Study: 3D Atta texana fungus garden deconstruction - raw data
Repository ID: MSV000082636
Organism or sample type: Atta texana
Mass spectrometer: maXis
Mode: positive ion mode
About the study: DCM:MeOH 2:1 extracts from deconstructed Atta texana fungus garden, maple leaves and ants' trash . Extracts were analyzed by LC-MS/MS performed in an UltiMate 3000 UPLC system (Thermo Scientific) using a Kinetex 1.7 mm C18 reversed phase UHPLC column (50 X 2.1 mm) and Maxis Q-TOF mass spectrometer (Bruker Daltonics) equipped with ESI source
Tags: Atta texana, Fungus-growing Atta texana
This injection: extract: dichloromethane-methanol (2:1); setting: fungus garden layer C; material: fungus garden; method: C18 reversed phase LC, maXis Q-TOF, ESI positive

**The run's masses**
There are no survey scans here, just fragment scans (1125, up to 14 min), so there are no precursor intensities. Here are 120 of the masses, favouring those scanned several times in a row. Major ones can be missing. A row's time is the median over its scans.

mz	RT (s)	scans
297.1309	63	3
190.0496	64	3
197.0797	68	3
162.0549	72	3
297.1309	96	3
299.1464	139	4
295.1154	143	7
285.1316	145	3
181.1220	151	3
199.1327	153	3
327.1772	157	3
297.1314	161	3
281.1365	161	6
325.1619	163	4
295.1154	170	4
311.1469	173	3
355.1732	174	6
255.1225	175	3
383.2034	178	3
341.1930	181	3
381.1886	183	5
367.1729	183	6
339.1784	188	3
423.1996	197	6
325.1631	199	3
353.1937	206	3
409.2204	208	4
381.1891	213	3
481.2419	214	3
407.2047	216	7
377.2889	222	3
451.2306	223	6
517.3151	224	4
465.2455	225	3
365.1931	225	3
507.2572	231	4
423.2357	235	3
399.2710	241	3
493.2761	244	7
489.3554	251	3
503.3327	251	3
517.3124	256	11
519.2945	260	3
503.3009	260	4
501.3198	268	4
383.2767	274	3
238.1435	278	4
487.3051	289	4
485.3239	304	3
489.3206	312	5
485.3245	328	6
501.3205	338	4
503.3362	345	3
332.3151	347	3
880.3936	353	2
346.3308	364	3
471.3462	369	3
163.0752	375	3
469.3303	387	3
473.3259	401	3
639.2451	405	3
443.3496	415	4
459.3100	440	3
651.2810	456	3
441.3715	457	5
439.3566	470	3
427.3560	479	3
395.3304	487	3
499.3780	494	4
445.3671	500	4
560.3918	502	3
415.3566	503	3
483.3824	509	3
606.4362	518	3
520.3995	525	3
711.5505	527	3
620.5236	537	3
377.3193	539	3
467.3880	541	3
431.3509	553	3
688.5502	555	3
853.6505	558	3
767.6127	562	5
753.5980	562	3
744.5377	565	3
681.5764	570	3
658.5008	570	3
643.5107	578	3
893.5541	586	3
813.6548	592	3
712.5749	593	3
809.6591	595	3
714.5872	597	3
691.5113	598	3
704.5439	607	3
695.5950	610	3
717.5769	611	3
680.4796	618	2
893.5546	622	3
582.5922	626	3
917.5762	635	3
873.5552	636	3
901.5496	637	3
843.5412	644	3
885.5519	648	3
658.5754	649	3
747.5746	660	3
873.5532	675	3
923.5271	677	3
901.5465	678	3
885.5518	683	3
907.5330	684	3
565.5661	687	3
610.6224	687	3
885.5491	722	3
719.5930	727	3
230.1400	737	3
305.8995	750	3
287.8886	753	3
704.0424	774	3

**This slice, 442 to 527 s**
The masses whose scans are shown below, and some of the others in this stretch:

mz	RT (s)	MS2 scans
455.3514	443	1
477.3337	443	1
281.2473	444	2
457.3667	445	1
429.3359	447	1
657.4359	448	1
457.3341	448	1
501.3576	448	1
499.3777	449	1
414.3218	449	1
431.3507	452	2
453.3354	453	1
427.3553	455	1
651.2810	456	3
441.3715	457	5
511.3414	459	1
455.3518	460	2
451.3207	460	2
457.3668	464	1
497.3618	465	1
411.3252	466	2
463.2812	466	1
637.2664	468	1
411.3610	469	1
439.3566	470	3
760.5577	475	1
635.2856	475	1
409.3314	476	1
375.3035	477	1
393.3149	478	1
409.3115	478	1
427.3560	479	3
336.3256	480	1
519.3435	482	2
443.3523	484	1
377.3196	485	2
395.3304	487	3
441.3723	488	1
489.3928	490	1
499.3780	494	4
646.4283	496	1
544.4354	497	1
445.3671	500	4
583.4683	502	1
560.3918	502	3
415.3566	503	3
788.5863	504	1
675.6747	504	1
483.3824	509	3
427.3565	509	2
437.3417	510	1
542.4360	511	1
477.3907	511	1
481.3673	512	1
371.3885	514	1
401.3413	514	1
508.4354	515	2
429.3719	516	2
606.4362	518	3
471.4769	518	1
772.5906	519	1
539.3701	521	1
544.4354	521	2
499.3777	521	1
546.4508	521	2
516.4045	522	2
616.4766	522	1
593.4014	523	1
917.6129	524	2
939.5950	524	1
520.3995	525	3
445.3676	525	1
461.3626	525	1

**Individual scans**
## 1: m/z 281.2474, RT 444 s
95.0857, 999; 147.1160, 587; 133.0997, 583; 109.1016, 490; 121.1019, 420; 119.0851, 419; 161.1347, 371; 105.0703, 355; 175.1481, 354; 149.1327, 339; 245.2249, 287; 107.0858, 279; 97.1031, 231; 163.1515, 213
Composition C18H33O2+; not identified further. Likely class: Fatty Acyls.
Peaks:
95.0857 = C7H11+
105.0703 = C8H9+
107.0858 = C8H11+
109.1016 = C8H13+
119.0851 = C9H11+
147.1160 = C11H15+
149.1327 = C11H17+
245.2249 = C18H29+ (2 H2O lost)

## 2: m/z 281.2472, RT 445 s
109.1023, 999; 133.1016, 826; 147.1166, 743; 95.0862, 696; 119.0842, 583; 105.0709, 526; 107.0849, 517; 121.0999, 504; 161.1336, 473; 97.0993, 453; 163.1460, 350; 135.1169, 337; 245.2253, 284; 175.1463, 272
Composition C18H33O2+; not identified further. Another ion of the same compound would help confirm this.

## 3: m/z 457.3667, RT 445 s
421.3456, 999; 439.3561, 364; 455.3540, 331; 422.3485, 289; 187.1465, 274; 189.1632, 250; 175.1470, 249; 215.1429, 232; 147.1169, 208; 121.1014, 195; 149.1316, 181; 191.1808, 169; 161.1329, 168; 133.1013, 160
Ion C30H49O3+, likely [M+H]+ of C30H48O3; structure open. This scan alone may not settle the call.
Peaks:
147.1169 = C11H15+
149.1316 = C11H17+
161.1329 = C12H17+
189.1632 = C14H21+
215.1429 = C15H19O+
421.3456 = C30H45O+ (2 H2O lost)
439.3561 = C30H47O2+ (H2O lost)

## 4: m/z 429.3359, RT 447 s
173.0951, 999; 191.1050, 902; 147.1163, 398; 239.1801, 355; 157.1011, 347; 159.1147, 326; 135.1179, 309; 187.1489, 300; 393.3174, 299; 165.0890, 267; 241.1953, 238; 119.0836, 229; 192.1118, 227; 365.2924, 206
Composition C28H45O3+; not identified further. This scan alone may not settle the call.

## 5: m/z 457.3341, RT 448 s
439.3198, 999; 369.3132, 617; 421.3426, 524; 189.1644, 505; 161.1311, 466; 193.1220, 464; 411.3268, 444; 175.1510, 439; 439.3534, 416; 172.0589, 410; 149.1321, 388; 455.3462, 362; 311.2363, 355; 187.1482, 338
Low-mass fragments fit 149.1321 C11H17+.

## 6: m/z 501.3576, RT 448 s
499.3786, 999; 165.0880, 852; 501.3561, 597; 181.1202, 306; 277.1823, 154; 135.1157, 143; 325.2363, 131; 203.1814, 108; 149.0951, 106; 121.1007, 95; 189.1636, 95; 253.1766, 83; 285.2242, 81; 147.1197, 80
Tentative composition C31H49O5+. Some main peaks are unassigned, so the spectrum may be mixed.

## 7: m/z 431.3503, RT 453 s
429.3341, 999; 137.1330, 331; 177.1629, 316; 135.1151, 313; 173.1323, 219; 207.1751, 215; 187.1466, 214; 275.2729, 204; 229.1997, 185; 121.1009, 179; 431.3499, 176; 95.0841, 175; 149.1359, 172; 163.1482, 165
Tentative composition C28H47O3+.

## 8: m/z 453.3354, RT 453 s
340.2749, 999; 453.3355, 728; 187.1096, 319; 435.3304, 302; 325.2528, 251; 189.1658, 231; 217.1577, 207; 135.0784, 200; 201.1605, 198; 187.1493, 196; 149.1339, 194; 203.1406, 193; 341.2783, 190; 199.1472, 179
Composition C30H45O3+; not identified further.

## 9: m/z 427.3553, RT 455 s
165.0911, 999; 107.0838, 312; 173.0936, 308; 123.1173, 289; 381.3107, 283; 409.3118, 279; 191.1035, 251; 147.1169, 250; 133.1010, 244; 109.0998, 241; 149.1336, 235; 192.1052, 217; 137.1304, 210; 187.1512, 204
Tentative composition C29H47O2+.

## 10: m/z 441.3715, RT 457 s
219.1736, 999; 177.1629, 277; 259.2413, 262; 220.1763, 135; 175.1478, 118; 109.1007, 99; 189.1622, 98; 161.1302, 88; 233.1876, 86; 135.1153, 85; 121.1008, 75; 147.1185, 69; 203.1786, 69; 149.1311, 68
Ion C30H49O2+, likely [M+H]+ of C30H48O2; structure open.
Peaks:
109.1007 = C8H13+
175.1478 = C13H19+
177.1629 = C13H21+
203.1786 = C15H23+
219.1736 = C15H23O+
259.2413 = C19H31+

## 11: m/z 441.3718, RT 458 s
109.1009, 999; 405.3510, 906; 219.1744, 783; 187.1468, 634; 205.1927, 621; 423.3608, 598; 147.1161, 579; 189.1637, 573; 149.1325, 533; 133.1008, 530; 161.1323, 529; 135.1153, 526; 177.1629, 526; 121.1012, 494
Composition C30H49O2+; not identified further. Likely class: Prenol lipids.
Peaks:
109.1009 = C8H13+
147.1161 = C11H15+
149.1325 = C11H17+
161.1323 = C12H17+
177.1629 = C13H21+
189.1637 = C14H21+
219.1744 = C15H23O+
405.3510 = C30H45+ (2 H2O lost)
423.3608 = C30H47O+ (H2O lost)

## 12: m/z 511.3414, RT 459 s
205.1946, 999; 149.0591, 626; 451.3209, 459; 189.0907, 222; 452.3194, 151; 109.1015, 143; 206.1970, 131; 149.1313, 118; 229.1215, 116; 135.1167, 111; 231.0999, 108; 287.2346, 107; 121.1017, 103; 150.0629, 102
Ion C32H47O5+, likely [M+H]+ of C32H46O5; structure open.
Peaks:
109.1015 = C8H13+
135.1167 = C10H15+
149.0591 = C9H9O2+
189.0907 = C12H13O2+
205.1946 = C15H25+
229.1215 = C15H17O2+
451.3209 = C30H43O3+ (C2H4O2 lost)

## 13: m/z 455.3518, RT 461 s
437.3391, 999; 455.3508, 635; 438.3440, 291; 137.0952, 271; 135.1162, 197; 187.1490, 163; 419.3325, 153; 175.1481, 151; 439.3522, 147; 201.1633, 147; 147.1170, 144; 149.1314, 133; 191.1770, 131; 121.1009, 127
Composition C30H47O3+; not identified further.
Peaks:
135.1162 = C10H15+
137.0952 = C9H13O+
147.1170 = C11H15+
149.1314 = C11H17+
175.1481 = C13H19+
201.1633 = C15H21+
419.3325 = C30H43O+ (2 H2O lost)
437.3391 = C30H45O2+ (H2O lost)
455.3508 = C30H47O3+ (precursor)

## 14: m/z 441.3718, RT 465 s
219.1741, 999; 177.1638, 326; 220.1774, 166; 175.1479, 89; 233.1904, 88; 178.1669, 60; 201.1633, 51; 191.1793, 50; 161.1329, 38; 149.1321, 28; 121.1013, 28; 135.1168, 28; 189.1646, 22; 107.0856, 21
Composition C30H49O2+; not identified further.
Peaks:
175.1479 = C13H19+
177.1638 = C13H21+
191.1793 = C14H23+
201.1633 = C15H21+
219.1741 = C15H23O+
233.1904 = C16H25O+

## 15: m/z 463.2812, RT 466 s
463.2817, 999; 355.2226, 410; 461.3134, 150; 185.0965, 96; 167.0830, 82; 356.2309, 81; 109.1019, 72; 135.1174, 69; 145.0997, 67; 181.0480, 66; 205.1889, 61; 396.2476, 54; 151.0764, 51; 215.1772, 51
Tentative composition C28H40NaO4+. This scan alone may not settle the call.
Peaks:
109.1019 = C8H13+
135.1174 = C10H15+
185.0965 = C13H13O+
355.2226 = C21H32NaO3+
356.2309 = C21H33NaO3+•
463.2817 = C28H40NaO4+ (precursor)
Chance of each structure for C28H40O4 [M+Na]+:
0.24 Jiangxienone, CC(C)C(C)C=CC(C)C1CCC2C(=CC(=O)OC3(C)CCC=CC3=O)C(=O)CCC21C
0.03 CC(C)C(C)CCC(C)C1C=CC2C(=CC(=O)OC3(C)CCC=CC3=O)C(=O)CCC21C (in silico)
0.03 (14beta,22e)-9,14-dihydroxyergosta-4,7,22-triene-3,6-dione, CC(C)C(C)C=CC(C)C1CCC2(O)C3=CC(=O)C4=CC(=O)CCC4(C)C3(O)CCC12C
0.70 not listed

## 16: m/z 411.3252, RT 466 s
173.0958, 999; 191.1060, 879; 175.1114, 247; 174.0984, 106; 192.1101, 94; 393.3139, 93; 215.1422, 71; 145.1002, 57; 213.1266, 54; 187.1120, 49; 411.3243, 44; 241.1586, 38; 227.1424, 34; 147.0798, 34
Composition C28H43O2+; not identified further. Likely class: Steroids and steroid derivatives.
Peaks:
145.1002 = C11H13+
173.0958 = C12H13O+
175.1114 = C12H15O+
187.1120 = C13H15O+
191.1060 = C12H15O2+
213.1266 = C15H17O+
215.1422 = C15H19O+
393.3139 = C28H41O+ (H2O lost)
411.3243 = C28H43O2+ (precursor)

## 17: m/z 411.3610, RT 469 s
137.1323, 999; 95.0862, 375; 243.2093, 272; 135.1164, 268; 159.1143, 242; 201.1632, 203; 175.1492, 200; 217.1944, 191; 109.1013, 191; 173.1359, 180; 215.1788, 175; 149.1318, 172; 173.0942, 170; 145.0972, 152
Tentative composition C29H47O+.
Peaks:
95.0862 = C7H11+
109.1013 = C8H13+
135.1164 = C10H15+
137.1323 = C10H17+
149.1318 = C11H17+
201.1632 = C15H21+
215.1788 = C16H23+
217.1944 = C16H25+
243.2093 = C18H27+

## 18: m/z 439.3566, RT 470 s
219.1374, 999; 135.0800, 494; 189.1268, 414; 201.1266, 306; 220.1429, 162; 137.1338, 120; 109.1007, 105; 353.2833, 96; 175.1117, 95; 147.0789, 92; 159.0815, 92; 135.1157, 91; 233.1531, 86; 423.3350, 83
Composition C30H47O2+; not identified further.
Peaks:
109.1007 = C8H13+
135.0800 = C9H11O+
175.1117 = C12H15O+
189.1268 = C13H17O+
201.1266 = C14H17O+
219.1374 = C14H19O2+
233.1531 = C15H21O2+
353.2833 = C25H37O+ (C5H10O lost)

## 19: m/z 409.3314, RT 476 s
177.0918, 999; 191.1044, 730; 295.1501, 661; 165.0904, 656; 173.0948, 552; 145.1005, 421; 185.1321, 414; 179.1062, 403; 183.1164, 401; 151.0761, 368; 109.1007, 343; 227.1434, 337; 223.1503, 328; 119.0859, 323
Low-mass fragments fit 145.1005 C11H13+, 119.0859 C9H11+, 109.1007 C8H13+.

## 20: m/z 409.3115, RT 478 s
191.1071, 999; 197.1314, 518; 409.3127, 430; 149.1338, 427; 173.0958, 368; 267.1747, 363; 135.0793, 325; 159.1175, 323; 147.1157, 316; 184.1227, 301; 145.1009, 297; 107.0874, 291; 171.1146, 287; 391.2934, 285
Tentative composition C28H41O2+. This scan alone may not settle the call.

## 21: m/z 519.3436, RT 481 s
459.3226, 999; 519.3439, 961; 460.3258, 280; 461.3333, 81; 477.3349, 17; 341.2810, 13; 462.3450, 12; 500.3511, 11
Composition C32H48NaO4+; not identified further. Another ion of the same compound would help confirm this.
Peaks:
459.3226 = C30H44NaO2+ (C2H4O2 lost)
519.3439 = C32H48NaO4+ (precursor)

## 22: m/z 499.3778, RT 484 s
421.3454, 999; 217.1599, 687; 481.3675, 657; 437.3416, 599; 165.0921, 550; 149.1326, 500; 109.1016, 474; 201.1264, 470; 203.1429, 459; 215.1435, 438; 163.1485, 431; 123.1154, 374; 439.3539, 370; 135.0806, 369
Composition C32H51O4+; not identified further.
Peaks:
109.1016 = C8H13+
135.0806 = C9H11O+
149.1326 = C11H17+
163.1485 = C12H19+
201.1264 = C14H17O+
203.1429 = C14H19O+
215.1435 = C15H19O+
421.3454 = C30H45O+ (C2H6O3 lost)
437.3416 = C30H45O2+ (C2H6O2 lost)
481.3675 = C32H49O3+ (H2O lost)

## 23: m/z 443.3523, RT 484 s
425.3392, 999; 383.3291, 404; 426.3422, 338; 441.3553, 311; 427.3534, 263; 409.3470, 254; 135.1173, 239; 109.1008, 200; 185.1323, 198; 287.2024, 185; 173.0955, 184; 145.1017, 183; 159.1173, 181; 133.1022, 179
Tentative composition C29H47O3+.
Peaks:
109.1008 = C8H13+
135.1173 = C10H15+
145.1017 = C11H13+
159.1173 = C12H15+
173.0955 = C12H13O+
185.1323 = C14H17+
383.3291 = C27H43O+ (C2H4O2 lost)
425.3392 = C29H45O2+ (H2O lost)

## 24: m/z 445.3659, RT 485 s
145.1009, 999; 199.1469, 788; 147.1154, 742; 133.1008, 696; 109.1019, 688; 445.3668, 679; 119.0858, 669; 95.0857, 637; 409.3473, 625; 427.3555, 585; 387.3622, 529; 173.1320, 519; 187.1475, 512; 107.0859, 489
Tentative composition C29H49O3+. Likely class: Steroids and steroid derivatives.
Peaks:
95.0857 = C7H11+
107.0859 = C8H11+
109.1019 = C8H13+
119.0858 = C9H11+
145.1009 = C11H13+
173.1320 = C13H17+
187.1475 = C14H19+
387.3622 = C27H47O+ (C2H2O2 lost)
409.3473 = C29H45O+ (2 H2O lost)
427.3555 = C29H47O2+ (H2O lost)
445.3668 = C29H49O3+ (precursor)

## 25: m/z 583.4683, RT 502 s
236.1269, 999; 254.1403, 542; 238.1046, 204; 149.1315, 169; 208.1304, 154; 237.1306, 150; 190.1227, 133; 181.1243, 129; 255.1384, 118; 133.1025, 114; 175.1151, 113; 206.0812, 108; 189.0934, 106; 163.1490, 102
Unassigned.

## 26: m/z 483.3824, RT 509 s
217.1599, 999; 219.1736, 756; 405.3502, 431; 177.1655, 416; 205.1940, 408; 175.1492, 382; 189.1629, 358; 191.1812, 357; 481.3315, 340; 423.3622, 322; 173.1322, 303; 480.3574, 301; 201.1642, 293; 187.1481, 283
Ion C32H51O3+, likely [M+H]+ of C32H50O3; structure open.
Peaks:
173.1322 = C13H17+
187.1481 = C14H19+
189.1629 = C14H21+
201.1642 = C15H21+
205.1940 = C15H25+
219.1736 = C15H23O+
405.3502 = C30H45+ (C2H6O3 lost)
423.3622 = C30H47O+ (C2H4O2 lost)

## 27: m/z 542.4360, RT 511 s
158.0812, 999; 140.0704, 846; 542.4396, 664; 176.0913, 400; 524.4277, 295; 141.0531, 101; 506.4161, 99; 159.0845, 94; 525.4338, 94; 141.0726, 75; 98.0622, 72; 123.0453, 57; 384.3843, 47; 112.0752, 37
Mass differences fit H2O to 524.4277. Low-mass fragments fit 158.0812 C7H12NO3+, 140.0704 C7H10NO2+.

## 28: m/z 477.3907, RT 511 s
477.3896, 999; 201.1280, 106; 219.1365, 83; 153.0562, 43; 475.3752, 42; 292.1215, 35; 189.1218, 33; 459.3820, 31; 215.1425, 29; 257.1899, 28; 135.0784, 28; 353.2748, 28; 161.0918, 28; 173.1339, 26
Mass differences fit H2O to 459.3820. Low-mass fragments fit 161.0918 C6H13N2O3+.

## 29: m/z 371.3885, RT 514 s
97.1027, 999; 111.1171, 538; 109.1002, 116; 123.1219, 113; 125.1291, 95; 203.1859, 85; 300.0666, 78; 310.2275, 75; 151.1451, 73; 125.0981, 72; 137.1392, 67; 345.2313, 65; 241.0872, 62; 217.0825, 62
Composition C24H51O2+; not identified further. This scan alone may not settle the call. Some main peaks are unassigned, so the spectrum may be mixed.

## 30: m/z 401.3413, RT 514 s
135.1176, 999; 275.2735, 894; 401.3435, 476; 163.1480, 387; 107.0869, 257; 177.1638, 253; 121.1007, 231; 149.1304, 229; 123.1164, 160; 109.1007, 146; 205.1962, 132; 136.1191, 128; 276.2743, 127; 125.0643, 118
Ion C27H45O2+, likely [M+H]+ of C27H44O2; structure open.
Peaks:
109.1007 = C8H13+
123.1164 = C9H15+
135.1176 = C10H15+
163.1480 = C12H19+
177.1638 = C13H21+
275.2735 = C20H35+
401.3435 = C27H45O2+ (precursor)

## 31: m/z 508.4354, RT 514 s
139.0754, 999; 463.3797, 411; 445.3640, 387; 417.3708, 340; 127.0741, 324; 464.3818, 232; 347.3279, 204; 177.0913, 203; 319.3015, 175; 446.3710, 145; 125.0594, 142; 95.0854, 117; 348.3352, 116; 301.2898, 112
Mass differences fit C2H7N to 463.3797, C3H9NO2 to 417.3708. Low-mass fragments fit 95.0854 C7H11+.

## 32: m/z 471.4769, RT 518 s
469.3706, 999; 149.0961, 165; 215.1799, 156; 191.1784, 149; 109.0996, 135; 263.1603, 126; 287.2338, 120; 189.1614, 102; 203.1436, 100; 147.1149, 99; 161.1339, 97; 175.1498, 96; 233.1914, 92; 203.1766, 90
Low-mass fragments fit 149.0961 C10H13O+.

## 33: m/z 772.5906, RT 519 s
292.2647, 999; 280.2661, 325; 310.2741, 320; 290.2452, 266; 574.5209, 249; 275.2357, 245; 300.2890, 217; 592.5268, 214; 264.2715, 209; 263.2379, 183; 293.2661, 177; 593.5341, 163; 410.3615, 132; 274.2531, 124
Likely the lipid HexCer 37:2;O4 (C43H81NO10, [M+H]+).
Peaks:
263.2379 = C18H31O+
274.2531 = C19H32N+
275.2357 = C19H31O+
292.2647 = C19H34NO+
300.2890 = C18H38NO2+
310.2741 = C19H36NO2+
410.3615 = C25H48NO3+
574.5209 = C37H68NO3+
592.5268 = C37H70NO4+

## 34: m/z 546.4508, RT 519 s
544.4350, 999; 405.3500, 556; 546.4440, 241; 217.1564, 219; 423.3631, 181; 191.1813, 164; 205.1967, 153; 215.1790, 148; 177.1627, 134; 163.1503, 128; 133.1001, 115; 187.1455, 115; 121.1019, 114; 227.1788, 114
Tentative composition C34H60NO4+.

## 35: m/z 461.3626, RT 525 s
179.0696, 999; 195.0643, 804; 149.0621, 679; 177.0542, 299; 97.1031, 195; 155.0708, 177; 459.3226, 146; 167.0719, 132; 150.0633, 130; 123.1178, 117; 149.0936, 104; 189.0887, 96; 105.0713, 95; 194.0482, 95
Tentative composition C29H49O4+.
Peaks:
155.0708 = C8H11O3+
177.0542 = C10H9O3+
179.0696 = C10H11O3+
195.0643 = C10H11O4+
Chance of each structure for C29H48O4 [M+H]+:
0.24 Lexacalcitol, C=C1C(=CC=C2CCCC3(C)C2CCC3C(C)OCCCC(O)(CC)CC)CC(O)CC1O
0.11 Cc1c(C)c2c(c(C(=O)O)c1O)CCC(C)(CCCC(C)CCCC(C)CCCC(C)C)O2
0.04 COC1=C(OC)C(=O)C(CC=C(C)CCCC(C)CCCC(C)CCCC(C)C)=C(C)C1=O
0.04 Cc1cc(OCC(=O)O)cc2c1OC(C)(CCCC(C)CCCC(C)CCCC(C)C)CC2
0.03 nonadecyl (E)-3-(4-hydroxy-3-methoxyphenyl)prop-2-enoate, CCCCCCCCCCCCCCCCCCCOC(=O)C=Cc1ccc(O)c(OC)c1
0.54 not listed

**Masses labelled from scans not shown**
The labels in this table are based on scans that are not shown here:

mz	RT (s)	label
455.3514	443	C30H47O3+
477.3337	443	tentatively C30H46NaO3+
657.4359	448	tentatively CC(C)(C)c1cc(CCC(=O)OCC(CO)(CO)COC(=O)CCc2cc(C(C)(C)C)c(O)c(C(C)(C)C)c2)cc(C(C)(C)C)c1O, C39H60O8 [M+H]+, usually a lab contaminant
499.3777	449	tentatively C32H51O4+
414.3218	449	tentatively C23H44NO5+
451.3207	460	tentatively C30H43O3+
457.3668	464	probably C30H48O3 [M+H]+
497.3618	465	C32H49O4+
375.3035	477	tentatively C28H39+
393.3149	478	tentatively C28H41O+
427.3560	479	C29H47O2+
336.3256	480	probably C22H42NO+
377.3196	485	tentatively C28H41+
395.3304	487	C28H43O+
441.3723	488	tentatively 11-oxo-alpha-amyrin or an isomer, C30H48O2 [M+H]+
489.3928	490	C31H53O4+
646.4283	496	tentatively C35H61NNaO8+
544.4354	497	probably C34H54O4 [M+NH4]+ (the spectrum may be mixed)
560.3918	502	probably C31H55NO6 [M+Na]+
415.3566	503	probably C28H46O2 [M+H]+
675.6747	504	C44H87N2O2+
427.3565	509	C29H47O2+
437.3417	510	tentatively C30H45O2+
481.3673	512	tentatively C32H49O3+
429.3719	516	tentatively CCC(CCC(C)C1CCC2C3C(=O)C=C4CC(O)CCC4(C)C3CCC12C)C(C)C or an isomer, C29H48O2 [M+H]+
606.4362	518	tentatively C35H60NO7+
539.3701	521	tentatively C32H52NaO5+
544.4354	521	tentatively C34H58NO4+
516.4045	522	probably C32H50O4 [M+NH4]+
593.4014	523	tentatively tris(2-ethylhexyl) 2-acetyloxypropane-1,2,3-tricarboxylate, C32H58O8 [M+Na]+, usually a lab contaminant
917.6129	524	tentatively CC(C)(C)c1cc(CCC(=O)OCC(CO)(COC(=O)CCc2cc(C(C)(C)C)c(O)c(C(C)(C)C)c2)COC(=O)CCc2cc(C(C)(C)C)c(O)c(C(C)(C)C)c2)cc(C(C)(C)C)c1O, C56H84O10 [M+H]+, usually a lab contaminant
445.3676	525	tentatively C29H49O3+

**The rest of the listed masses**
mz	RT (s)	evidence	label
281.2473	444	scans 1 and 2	C18H33O2+
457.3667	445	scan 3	probably C30H48O3 [M+H]+
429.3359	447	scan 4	probably C28H45O3+
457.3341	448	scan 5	unknown
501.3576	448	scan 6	tentatively C31H49O5+ (the spectrum may be mixed)
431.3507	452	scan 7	tentatively C28H47O3+
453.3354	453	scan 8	probably C30H45O3+
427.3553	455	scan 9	tentatively C29H47O2+
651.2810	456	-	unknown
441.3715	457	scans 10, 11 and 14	probably C30H48O2 [M+H]+
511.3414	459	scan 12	probably C32H46O5 [M+H]+
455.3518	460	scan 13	C30H47O3+
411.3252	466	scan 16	C28H43O2+
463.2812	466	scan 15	tentatively C28H40NaO4+
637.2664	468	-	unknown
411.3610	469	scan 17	tentatively C29H47O+
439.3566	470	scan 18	C30H47O2+
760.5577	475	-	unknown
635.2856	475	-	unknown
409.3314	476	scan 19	unknown
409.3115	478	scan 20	tentatively C28H41O2+
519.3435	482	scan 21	probably C32H48NaO4+
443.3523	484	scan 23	tentatively C29H47O3+
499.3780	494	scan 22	C32H51O4+
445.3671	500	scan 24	tentatively C29H49O3+
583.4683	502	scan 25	unknown
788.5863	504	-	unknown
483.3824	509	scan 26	probably C32H50O3 [M+H]+
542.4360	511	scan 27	unknown
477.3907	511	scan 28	unknown
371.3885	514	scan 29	probably C24H51O2+ (the spectrum may be mixed)
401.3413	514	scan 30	probably C27H44O2 [M+H]+
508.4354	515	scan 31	unknown
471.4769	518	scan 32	unknown
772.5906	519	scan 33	likely HexCer 37:2;O4, C43H81NO10 [M+H]+
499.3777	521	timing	probably [M+H]+ of the molecule that gives 516.4045 (C32H50O4)
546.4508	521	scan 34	tentatively C34H60NO4+
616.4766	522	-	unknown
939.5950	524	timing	probably [M+Na]+ of the molecule that gives 917.6129 (C56H84O10), usually a lab contaminant
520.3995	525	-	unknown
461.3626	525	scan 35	tentatively C29H49O4+

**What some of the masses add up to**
- At 522 s, 2 masses probably come from one molecule, C32H50O4: 516.4045 [M+NH4]+ and 499.3777 [M+H]+.
- At 524 s, 2 masses probably come from one molecule, tentatively CC(C)(C)c1cc(CCC(=O)OCC(CO)(COC(=O)CCc2cc(C(C)(C)C)c(O)c(C(C)(C)C)c2)COC(=O)CCc2cc(C(C)(C)C)c(O)c(C(C)(C)C)c2)cc(C(C)(C)C)c1O (C56H84O10), usually a lab contaminant: 917.6129 [M+H]+ and 939.5950 [M+Na]+.